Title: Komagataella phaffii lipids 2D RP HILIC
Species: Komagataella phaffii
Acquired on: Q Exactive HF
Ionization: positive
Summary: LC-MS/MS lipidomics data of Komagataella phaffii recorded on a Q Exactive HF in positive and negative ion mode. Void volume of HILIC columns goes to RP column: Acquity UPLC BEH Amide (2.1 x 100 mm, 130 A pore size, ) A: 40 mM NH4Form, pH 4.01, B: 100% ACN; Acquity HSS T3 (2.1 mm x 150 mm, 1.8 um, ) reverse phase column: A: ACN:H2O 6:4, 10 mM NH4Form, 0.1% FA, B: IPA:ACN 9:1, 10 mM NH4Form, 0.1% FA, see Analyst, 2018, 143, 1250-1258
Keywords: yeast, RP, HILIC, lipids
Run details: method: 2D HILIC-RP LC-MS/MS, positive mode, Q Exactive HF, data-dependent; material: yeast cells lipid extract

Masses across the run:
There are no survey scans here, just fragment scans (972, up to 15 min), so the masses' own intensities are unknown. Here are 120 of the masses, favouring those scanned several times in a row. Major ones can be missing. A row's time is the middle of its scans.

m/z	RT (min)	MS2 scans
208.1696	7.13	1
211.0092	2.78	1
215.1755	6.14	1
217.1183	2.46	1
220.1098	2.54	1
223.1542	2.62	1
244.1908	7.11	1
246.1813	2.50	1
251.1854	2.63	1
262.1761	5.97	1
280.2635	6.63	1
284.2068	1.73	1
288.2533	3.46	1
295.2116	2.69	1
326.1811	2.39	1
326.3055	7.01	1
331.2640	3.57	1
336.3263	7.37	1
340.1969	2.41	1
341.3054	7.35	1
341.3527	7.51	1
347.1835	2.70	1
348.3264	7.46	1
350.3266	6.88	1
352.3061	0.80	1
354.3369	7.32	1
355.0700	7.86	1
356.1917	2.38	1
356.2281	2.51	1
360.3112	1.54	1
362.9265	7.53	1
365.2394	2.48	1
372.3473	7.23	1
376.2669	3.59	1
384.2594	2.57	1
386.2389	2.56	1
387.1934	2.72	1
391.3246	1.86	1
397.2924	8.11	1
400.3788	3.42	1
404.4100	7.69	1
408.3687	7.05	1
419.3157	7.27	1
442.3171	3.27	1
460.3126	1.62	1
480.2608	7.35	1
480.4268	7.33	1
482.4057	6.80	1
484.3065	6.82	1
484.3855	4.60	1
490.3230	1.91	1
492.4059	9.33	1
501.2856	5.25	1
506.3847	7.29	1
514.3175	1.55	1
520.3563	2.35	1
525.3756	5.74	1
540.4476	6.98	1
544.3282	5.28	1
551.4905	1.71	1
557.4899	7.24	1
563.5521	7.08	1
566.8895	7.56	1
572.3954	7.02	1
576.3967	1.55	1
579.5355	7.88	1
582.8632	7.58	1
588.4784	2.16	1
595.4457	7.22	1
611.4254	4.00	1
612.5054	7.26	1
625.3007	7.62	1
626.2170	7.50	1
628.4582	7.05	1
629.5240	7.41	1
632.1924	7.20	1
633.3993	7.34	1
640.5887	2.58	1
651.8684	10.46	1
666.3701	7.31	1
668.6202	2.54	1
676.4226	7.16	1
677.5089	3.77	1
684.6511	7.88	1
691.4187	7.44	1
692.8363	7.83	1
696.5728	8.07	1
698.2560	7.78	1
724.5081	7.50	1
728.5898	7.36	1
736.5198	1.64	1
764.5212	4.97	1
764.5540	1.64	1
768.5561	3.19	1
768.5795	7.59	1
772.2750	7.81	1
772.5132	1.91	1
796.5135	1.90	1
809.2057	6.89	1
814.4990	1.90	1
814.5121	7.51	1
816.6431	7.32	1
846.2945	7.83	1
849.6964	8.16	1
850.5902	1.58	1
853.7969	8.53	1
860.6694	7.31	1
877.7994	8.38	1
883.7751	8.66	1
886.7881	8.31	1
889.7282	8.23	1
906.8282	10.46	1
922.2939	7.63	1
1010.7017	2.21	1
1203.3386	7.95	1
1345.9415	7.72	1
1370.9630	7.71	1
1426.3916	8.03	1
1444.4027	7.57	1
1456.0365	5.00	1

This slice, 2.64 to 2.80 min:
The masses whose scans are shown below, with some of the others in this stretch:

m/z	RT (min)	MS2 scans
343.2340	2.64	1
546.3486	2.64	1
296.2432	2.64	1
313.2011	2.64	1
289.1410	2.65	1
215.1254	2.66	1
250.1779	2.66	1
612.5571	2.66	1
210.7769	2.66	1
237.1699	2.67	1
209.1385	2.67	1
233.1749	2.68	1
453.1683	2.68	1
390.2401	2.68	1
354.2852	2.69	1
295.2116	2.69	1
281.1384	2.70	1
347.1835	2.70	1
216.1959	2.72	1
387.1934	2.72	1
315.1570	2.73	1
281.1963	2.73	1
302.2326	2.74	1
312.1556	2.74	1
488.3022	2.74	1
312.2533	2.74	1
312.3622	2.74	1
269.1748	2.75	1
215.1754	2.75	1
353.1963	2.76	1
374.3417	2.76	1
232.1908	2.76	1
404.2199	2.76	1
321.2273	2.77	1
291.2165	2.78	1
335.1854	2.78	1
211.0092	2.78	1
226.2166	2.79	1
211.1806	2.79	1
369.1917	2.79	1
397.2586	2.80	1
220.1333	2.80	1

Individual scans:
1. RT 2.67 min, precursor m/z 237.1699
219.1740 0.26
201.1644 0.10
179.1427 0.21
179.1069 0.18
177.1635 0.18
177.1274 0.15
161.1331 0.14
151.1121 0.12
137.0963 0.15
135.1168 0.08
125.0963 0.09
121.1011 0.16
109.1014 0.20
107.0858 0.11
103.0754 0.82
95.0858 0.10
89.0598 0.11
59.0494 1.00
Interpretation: Ion C11H25O5+, likely [M+H]+ of C11H24O5; structure open. Likely class: Organooxygen compounds.
Assigned peaks: 151.1121 = C10H15O+ | 137.0963 = C9H13O+ | 135.1168 = C10H15+ | 125.0963 = C8H13O+ | 121.1011 = C9H13+ | 109.1014 = C8H13+ | 107.0858 = C8H11+ | 103.0754 = C5H11O2+ | 95.0858 = C7H11+ | 89.0598 = C4H9O2+ | 59.0494 = C3H7O+

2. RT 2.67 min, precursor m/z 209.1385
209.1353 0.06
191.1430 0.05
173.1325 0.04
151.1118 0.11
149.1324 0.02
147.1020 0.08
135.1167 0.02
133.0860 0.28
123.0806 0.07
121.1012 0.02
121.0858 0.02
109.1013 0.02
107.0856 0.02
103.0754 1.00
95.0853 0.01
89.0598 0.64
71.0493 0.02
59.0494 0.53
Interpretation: [M+H]+ of C9H20O5, probably COCCOCCOCCOCCO. Likely class: Organooxygen compounds.
Assigned peaks: 147.1020 = C7H15O3+ (piece *CCOCCOCCOC) | 133.0860 = C6H13O3+ (C3H8O2 lost) | 123.0806 = C8H11O+ | 103.0754 = C5H11O2+ (piece *CCOCCOC) | 89.0598 = C4H9O2+ | 59.0494 = C3H7O+
Candidates for C9H20O5 [M+H]+, with the chance of each: 82% COCCOCCOCCOCCO | 18% none of these

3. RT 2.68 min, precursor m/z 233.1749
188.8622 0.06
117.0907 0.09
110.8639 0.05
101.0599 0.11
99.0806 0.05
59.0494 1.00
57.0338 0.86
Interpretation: Ion formula C12H25O4+; adduct and structure open.
Assigned peaks: 117.0907 = C6H13O2+ | 101.0599 = C5H9O2+ | 99.0806 = C6H11O+ | 59.0494 = C3H7O+ | 57.0338 = C3H5O+
Candidates, with the chance of each: 15% C=CCOCC(C)OCC(C)OCC(C)O as [M+H]+ | 5% Tetrapropylene glycol, CC(O)COC(C)COC(C)COC(C)CO as [M+H-H2O]+ | 80% none of these

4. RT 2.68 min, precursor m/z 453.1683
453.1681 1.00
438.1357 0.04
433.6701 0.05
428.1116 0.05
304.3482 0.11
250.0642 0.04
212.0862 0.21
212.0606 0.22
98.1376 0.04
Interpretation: Ion formula C24H30KO6+; adduct and structure open. Another ion of the same compound would help confirm this.

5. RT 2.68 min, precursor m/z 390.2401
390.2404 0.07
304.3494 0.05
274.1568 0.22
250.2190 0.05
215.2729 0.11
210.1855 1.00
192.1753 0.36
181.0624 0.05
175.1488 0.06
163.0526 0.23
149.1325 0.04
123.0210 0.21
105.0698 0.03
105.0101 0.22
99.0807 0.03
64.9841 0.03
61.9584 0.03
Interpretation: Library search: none. Formula candidates: C19H37NO5P+, score 0.20.

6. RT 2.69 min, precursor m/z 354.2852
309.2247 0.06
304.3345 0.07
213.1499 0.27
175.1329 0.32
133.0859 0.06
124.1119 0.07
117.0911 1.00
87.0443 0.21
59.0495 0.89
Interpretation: Ion C17H40NO6+, likely [M+NH4]+ of C17H36O6; structure open. Likely class: Organooxygen compounds.
Assigned peaks: 175.1329 = C9H19O3+ | 133.0859 = C6H13O3+ | 117.0911 = C6H13O2+ | 87.0443 = C4H7O2+ | 59.0495 = C3H7O+
Candidates for C17H36O6 [M+NH4]+, with the chance of each: 21% CCOC(C)COC(C)COC(C)COC(C)COC(C)CO | 13% CCOCC(C)OCC(C)OCC(C)OCC(C)OCC(C)O | 66% none of these

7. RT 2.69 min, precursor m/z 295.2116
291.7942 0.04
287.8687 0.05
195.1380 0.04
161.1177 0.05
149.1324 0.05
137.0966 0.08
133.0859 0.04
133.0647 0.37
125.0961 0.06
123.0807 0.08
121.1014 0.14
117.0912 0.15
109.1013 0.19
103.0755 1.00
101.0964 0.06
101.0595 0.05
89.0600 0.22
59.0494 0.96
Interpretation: Ion C14H31O6+, likely [M+H]+ of C14H30O6; structure open. Likely class: Organooxygen compounds.
Assigned peaks: 195.1380 = C12H19O2+ | 161.1177 = C8H17O3+ | 149.1324 = C11H17+ | 137.0966 = C9H13O+ | 133.0859 = C6H13O3+ | 133.0647 = C9H9O+ | 125.0961 = C8H13O+ | 123.0807 = C8H11O+ | 121.1014 = C9H13+ | 117.0912 = C6H13O2+ | 109.1013 = C8H13+ | 103.0755 = C5H11O2+ | 101.0964 = C6H13O+ | 101.0595 = C5H9O2+ | 89.0600 = C4H9O2+ | 59.0494 = C3H7O+

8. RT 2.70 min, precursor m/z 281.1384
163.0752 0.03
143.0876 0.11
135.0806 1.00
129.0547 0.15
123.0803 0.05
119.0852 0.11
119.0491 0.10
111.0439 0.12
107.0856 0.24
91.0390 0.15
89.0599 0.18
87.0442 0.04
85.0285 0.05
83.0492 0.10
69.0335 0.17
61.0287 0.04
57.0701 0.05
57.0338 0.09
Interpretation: Ion formula C15H21O5+; adduct and structure open.
Assigned peaks: 135.0806 = C9H11O+ | 129.0547 = C6H9O3+ | 123.0803 = C8H11O+ | 119.0852 = C9H11+ | 119.0491 = C8H7O+ | 111.0439 = C6H7O2+ | 107.0856 = C8H11+ | 91.0390 = C3H7O3+ | 89.0599 = C4H9O2+ | 87.0442 = C4H7O2+ | 85.0285 = C4H5O2+ | 83.0492 = C5H7O+ | 69.0335 = C4H5O+ | 61.0287 = C2H5O2+ | 57.0701 = C4H9+ | 57.0338 = C3H5O+
Candidates for C15H22O6 [M+H-H2O]+, with the chance of each: 27% Cc1ccc(C2OC(CO)C(O)C(C(O)CO)O2)cc1C | 9% Cc1ccc(C2OCC(O)C(C(O)C(O)CO)O2)cc1C | 7% Cc1ccc(C2OCC(O)C(C(O)C(O)CO)O2)c(C)c1 | 57% none of these

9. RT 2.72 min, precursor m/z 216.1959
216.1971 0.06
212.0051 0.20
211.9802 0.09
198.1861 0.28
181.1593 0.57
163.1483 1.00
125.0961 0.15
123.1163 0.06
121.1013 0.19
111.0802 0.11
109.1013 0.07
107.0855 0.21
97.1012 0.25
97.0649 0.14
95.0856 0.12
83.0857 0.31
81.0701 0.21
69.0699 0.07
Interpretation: Ion formula C12H26NO2+; adduct and structure open.
Assigned peaks: 216.1971 = C12H26NO2+ (precursor) | 198.1861 = C12H24NO+ (H2O lost) | 181.1593 = C12H21O+ (H2O + NH3 lost) | 163.1483 = C12H19+ (2 H2O + NH3 lost) | 123.1163 = C9H15+ | 121.1013 = C9H13+ | 111.0802 = C7H11O+ | 109.1013 = C8H13+ | 107.0855 = C8H11+ | 97.1012 = C7H13+ | 97.0649 = C6H9O+ | 95.0856 = C7H11+ | 83.0857 = C6H11+ | 81.0701 = C6H9+ | 69.0699 = C5H9+

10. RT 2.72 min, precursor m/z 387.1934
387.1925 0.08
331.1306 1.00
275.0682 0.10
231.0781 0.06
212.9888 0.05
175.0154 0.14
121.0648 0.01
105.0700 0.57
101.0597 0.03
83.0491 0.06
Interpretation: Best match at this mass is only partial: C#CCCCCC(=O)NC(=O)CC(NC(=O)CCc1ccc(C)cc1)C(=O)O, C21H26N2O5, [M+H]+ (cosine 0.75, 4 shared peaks). Formula candidates: C19H32O6P+, score 0.48. Losses from the precursor: C4H8 to 331.1306. By mass alone: 105.0700 C8H9+.

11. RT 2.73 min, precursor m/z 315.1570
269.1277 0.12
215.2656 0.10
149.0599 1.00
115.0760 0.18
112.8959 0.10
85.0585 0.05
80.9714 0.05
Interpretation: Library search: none. No confident formula. By mass alone: 115.0760 C6H11O2+.

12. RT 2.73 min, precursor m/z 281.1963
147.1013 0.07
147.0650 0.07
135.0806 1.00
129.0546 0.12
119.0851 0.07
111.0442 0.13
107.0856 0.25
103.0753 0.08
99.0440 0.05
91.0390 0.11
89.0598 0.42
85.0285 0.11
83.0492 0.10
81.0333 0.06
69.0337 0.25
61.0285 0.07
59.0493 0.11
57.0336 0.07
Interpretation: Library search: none. Formula candidates: C13H29O6+, score 0.75. Top candidate: [M+H]+ of C13H28O6. Under C13H29O6+: fragment formulas: 147.1013 C7H15O3+, 147.0650 C6H11O4+, 135.0806 C9H11O+, 129.0546 C6H9O3+, 119.0851 C9H11+, 111.0442 C6H7O2+, 107.0856 C8H11+, 103.0753 C5H11O2+, 99.0440 C5H7O2+, 91.0390 C3H7O3+, 89.0598 C4H9O2+, 85.0285 C4H5O2+, 83.0492 C5H7O+, 81.0333 C5H5O+, 69.0337 C4H5O+, 61.0285 C2H5O2+, 59.0493 C3H7O+, 57.0336 C3H5O+.

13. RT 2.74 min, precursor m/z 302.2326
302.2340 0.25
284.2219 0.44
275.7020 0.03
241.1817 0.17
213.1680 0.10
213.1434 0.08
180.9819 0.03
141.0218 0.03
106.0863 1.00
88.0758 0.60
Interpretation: Ion C16H32NO4+, likely [M+H]+ of C16H31NO4; structure open. Likely class: Fatty Acyls.
Assigned peaks: 302.2340 = C16H32NO4+ (precursor) | 284.2219 = C16H30NO3+ (H2O lost) | 106.0863 = C4H12NO2+ | 88.0758 = C4H10NO+

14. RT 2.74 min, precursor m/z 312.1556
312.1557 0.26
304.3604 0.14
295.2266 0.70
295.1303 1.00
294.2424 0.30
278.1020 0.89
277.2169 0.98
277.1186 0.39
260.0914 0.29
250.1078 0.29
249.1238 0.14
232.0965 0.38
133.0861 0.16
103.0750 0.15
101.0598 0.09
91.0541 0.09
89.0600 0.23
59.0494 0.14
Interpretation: Ion C14H22N3O5+, likely [M+NH4]+ of C14H18N2O5; structure open.

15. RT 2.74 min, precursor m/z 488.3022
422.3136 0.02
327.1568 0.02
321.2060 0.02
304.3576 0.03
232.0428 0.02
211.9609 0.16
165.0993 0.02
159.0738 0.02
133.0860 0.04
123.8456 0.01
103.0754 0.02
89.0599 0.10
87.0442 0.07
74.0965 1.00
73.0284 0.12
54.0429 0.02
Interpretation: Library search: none. No confident formula. By mass alone: 89.0599 C4H9O2+, 87.0442 C4H7O2+, 74.0965 C4H12N+, 73.0284 C3H5O2+.

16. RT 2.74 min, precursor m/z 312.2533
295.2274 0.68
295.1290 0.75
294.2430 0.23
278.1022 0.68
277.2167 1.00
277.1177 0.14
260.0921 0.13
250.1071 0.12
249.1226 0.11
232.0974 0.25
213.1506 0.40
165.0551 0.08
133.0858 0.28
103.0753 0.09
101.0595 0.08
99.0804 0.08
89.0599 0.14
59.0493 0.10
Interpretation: Ion formula C18H34NO3+; adduct and structure open.

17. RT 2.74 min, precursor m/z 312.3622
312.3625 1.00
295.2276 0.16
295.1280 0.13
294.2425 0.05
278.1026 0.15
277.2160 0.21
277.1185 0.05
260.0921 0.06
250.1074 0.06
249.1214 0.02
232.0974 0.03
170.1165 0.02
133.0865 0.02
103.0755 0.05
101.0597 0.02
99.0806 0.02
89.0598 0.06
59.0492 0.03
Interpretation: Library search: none. No confident formula. By mass alone: 103.0755 C5H11O2+, 99.0806 C6H11O+, 89.0598 C4H9O2+, 59.0492 C3H7O+. Commonly read as 89.0598 (polyethylene glycol unit), though other structures fit.

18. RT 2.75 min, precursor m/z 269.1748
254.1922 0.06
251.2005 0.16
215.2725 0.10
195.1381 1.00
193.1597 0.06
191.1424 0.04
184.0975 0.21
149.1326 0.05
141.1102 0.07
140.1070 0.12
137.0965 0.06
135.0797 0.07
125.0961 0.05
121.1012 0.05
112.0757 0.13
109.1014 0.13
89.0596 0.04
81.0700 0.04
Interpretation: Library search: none. No confident formula. By mass alone: 137.0965 C9H13O+, 121.1012 C9H13+, 109.1014 C8H13+.

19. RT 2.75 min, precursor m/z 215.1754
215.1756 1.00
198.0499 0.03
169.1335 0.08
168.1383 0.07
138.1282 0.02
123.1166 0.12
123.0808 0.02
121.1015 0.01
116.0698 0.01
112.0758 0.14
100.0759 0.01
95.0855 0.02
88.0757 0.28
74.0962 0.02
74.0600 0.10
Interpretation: Ion C11H23N2O2+, likely [M+H]+ of C11H22N2O2; structure open.
Assigned peaks: 215.1756 = C11H23N2O2+ (precursor) | 169.1335 = C9H17N2O+ (C2H6O lost) | 168.1383 = C10H18NO+ (CH5NO lost) | 138.1282 = C9H16N+ (C2H7NO2 lost) | 123.1166 = C9H15+ (C2H8N2O2 lost) | 123.0808 = C8H11O+ | 121.1015 = C9H13+ | 116.0698 = C5H10NO2+ (C6H13N lost) | 112.0758 = C6H10NO+ | 100.0759 = C5H10NO+ | 95.0855 = C7H11+ | 88.0757 = C4H10NO+ | 74.0962 = C4H12N+ | 74.0600 = C3H8NO+
Candidates for C11H22N2O2 [M+H]+, with the chance of each: 10% N-(1-hydroxy-2,2,6,6-tetramethylpiperidin-4-yl)acetamide, CC(=O)NC1CC(C)(C)N(O)C(C)(C)C1 | 90% none of these

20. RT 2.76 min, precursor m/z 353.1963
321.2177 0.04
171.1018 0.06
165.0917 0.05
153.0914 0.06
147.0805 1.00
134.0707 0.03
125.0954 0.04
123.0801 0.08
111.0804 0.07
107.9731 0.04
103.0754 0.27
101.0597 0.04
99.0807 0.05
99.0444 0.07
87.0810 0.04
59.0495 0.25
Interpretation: Ion C19H29O6+, likely [M+H]+ of C19H28O6; structure open.
Assigned peaks: 171.1018 = C9H15O3+ | 165.0917 = C10H13O2+ | 153.0914 = C9H13O2+ | 147.0805 = C10H11O+ | 125.0954 = C8H13O+ | 123.0801 = C8H11O+ | 111.0804 = C7H11O+ | 103.0754 = C5H11O2+ | 99.0807 = C6H11O+ | 99.0444 = C5H7O2+ | 87.0810 = C5H11O+ | 59.0495 = C3H7O+

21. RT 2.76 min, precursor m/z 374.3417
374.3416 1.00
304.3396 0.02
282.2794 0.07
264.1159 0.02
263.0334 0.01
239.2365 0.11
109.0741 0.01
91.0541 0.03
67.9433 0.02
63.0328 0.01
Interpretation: Ion formula C25H44NO+; adduct and structure open.
Assigned peaks: 374.3416 = C25H44NO+ (precursor) | 282.2794 = C18H36NO+ (C7H8 lost) | 239.2365 = C16H31O+ | 91.0541 = C7H7+
Candidates, with the chance of each: 8% n-benzyloctadecanamide, CCCCCCCCCCCCCCCCCC(=O)NCc1ccccc1 as [M+H]+ | 4% 4-benzyl-4-tetradecylmorpholin-4-ium, CCCCCCCCCCCCCC[N+]1(Cc2ccccc2)CCOCC1 as [M]+ | 88% none of these

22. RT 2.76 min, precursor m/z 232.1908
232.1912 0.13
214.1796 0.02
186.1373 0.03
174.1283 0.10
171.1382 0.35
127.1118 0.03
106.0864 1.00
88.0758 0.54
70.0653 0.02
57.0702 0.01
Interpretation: [M+H]+ of C12H25NO3, probably N,N-bis(2-hydroxyethyl)octanamide, CCCCCCCC(=O)N(CCO)CCO. Likely class: Fatty Acyls.
Assigned peaks: 232.1912 = C12H26NO3+ (precursor) | 171.1382 = C10H19O2+ (C2H7NO lost) | 106.0864 = C4H12NO2+ (piece *N(CCO)CCO) | 88.0758 = C4H10NO+
Candidates for C12H25NO3 [M+H]+, with the chance of each: 78% N,N-bis(2-hydroxyethyl)octanamide, CCCCCCCC(=O)N(CCO)CCO | 22% none of these

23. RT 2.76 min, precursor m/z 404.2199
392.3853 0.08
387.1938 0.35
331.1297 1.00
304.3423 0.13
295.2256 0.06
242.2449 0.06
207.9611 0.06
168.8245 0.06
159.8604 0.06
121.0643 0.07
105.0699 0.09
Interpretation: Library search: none. Formula candidates: C21H30N3O5+, score 0.29; C24H31NNaO3+, score 0.27. Losses from the precursor: NH3 to 387.1938. By mass alone: 105.0699 C8H9+.

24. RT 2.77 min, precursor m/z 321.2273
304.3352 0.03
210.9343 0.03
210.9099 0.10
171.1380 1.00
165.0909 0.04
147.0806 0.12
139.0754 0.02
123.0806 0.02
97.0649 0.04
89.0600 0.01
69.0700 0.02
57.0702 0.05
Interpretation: Ion formula C16H33O6+; adduct and structure open.
Assigned peaks: 171.1380 = C10H19O2+ | 147.0806 = C10H11O+ | 57.0702 = C4H9+
Candidates for C16H32O6 [M+H]+, with the chance of each: 11% 2-[2-[2-(2-hydroxyethoxy)ethoxy]ethoxy]ethyl octanoate, CCCCCCCC(=O)OCCOCCOCCOCCO | 4% CCCCC(CC)C(=O)OCCOCCOCCOCCO | 85% none of these

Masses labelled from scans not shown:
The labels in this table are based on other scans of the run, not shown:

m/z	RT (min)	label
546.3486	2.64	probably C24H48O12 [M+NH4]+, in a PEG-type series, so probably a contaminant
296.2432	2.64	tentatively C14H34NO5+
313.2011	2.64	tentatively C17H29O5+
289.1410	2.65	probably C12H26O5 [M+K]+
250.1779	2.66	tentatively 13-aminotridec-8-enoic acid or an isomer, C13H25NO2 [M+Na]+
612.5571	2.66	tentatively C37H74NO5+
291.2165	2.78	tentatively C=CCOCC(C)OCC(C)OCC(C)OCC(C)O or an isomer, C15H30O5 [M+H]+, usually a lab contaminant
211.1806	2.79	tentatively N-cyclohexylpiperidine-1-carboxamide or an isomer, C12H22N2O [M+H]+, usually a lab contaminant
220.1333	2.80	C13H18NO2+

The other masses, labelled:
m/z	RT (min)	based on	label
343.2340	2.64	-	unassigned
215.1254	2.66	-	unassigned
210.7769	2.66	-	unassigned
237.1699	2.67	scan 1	probably C11H24O5 [M+H]+
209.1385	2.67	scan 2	likely COCCOCCOCCOCCO, C9H20O5 [M+H]+, usually a lab contaminant
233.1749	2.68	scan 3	C12H25O4+
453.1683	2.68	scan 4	probably C24H30KO6+
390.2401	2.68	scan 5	unassigned
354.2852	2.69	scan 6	probably C17H36O6 [M+NH4]+
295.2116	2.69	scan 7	probably C14H30O6 [M+H]+
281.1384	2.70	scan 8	C15H21O5+
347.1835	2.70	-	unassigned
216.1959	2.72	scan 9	C12H26NO2+
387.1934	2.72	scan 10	unassigned
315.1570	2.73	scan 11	unassigned
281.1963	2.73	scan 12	unassigned
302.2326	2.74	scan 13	probably C16H31NO4 [M+H]+
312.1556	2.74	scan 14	probably C14H18N2O5 [M+NH4]+
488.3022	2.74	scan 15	unassigned
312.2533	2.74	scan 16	probably C18H34NO3+
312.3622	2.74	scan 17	unassigned
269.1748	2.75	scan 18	unassigned
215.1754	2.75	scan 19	probably C11H22N2O2 [M+H]+
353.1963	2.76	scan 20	probably C19H28O6 [M+H]+
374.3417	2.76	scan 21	C25H44NO+
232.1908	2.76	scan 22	likely N,N-bis(2-hydroxyethyl)octanamide, C12H25NO3 [M+H]+, usually a lab contaminant
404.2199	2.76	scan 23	unassigned
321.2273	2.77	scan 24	C16H33O6+
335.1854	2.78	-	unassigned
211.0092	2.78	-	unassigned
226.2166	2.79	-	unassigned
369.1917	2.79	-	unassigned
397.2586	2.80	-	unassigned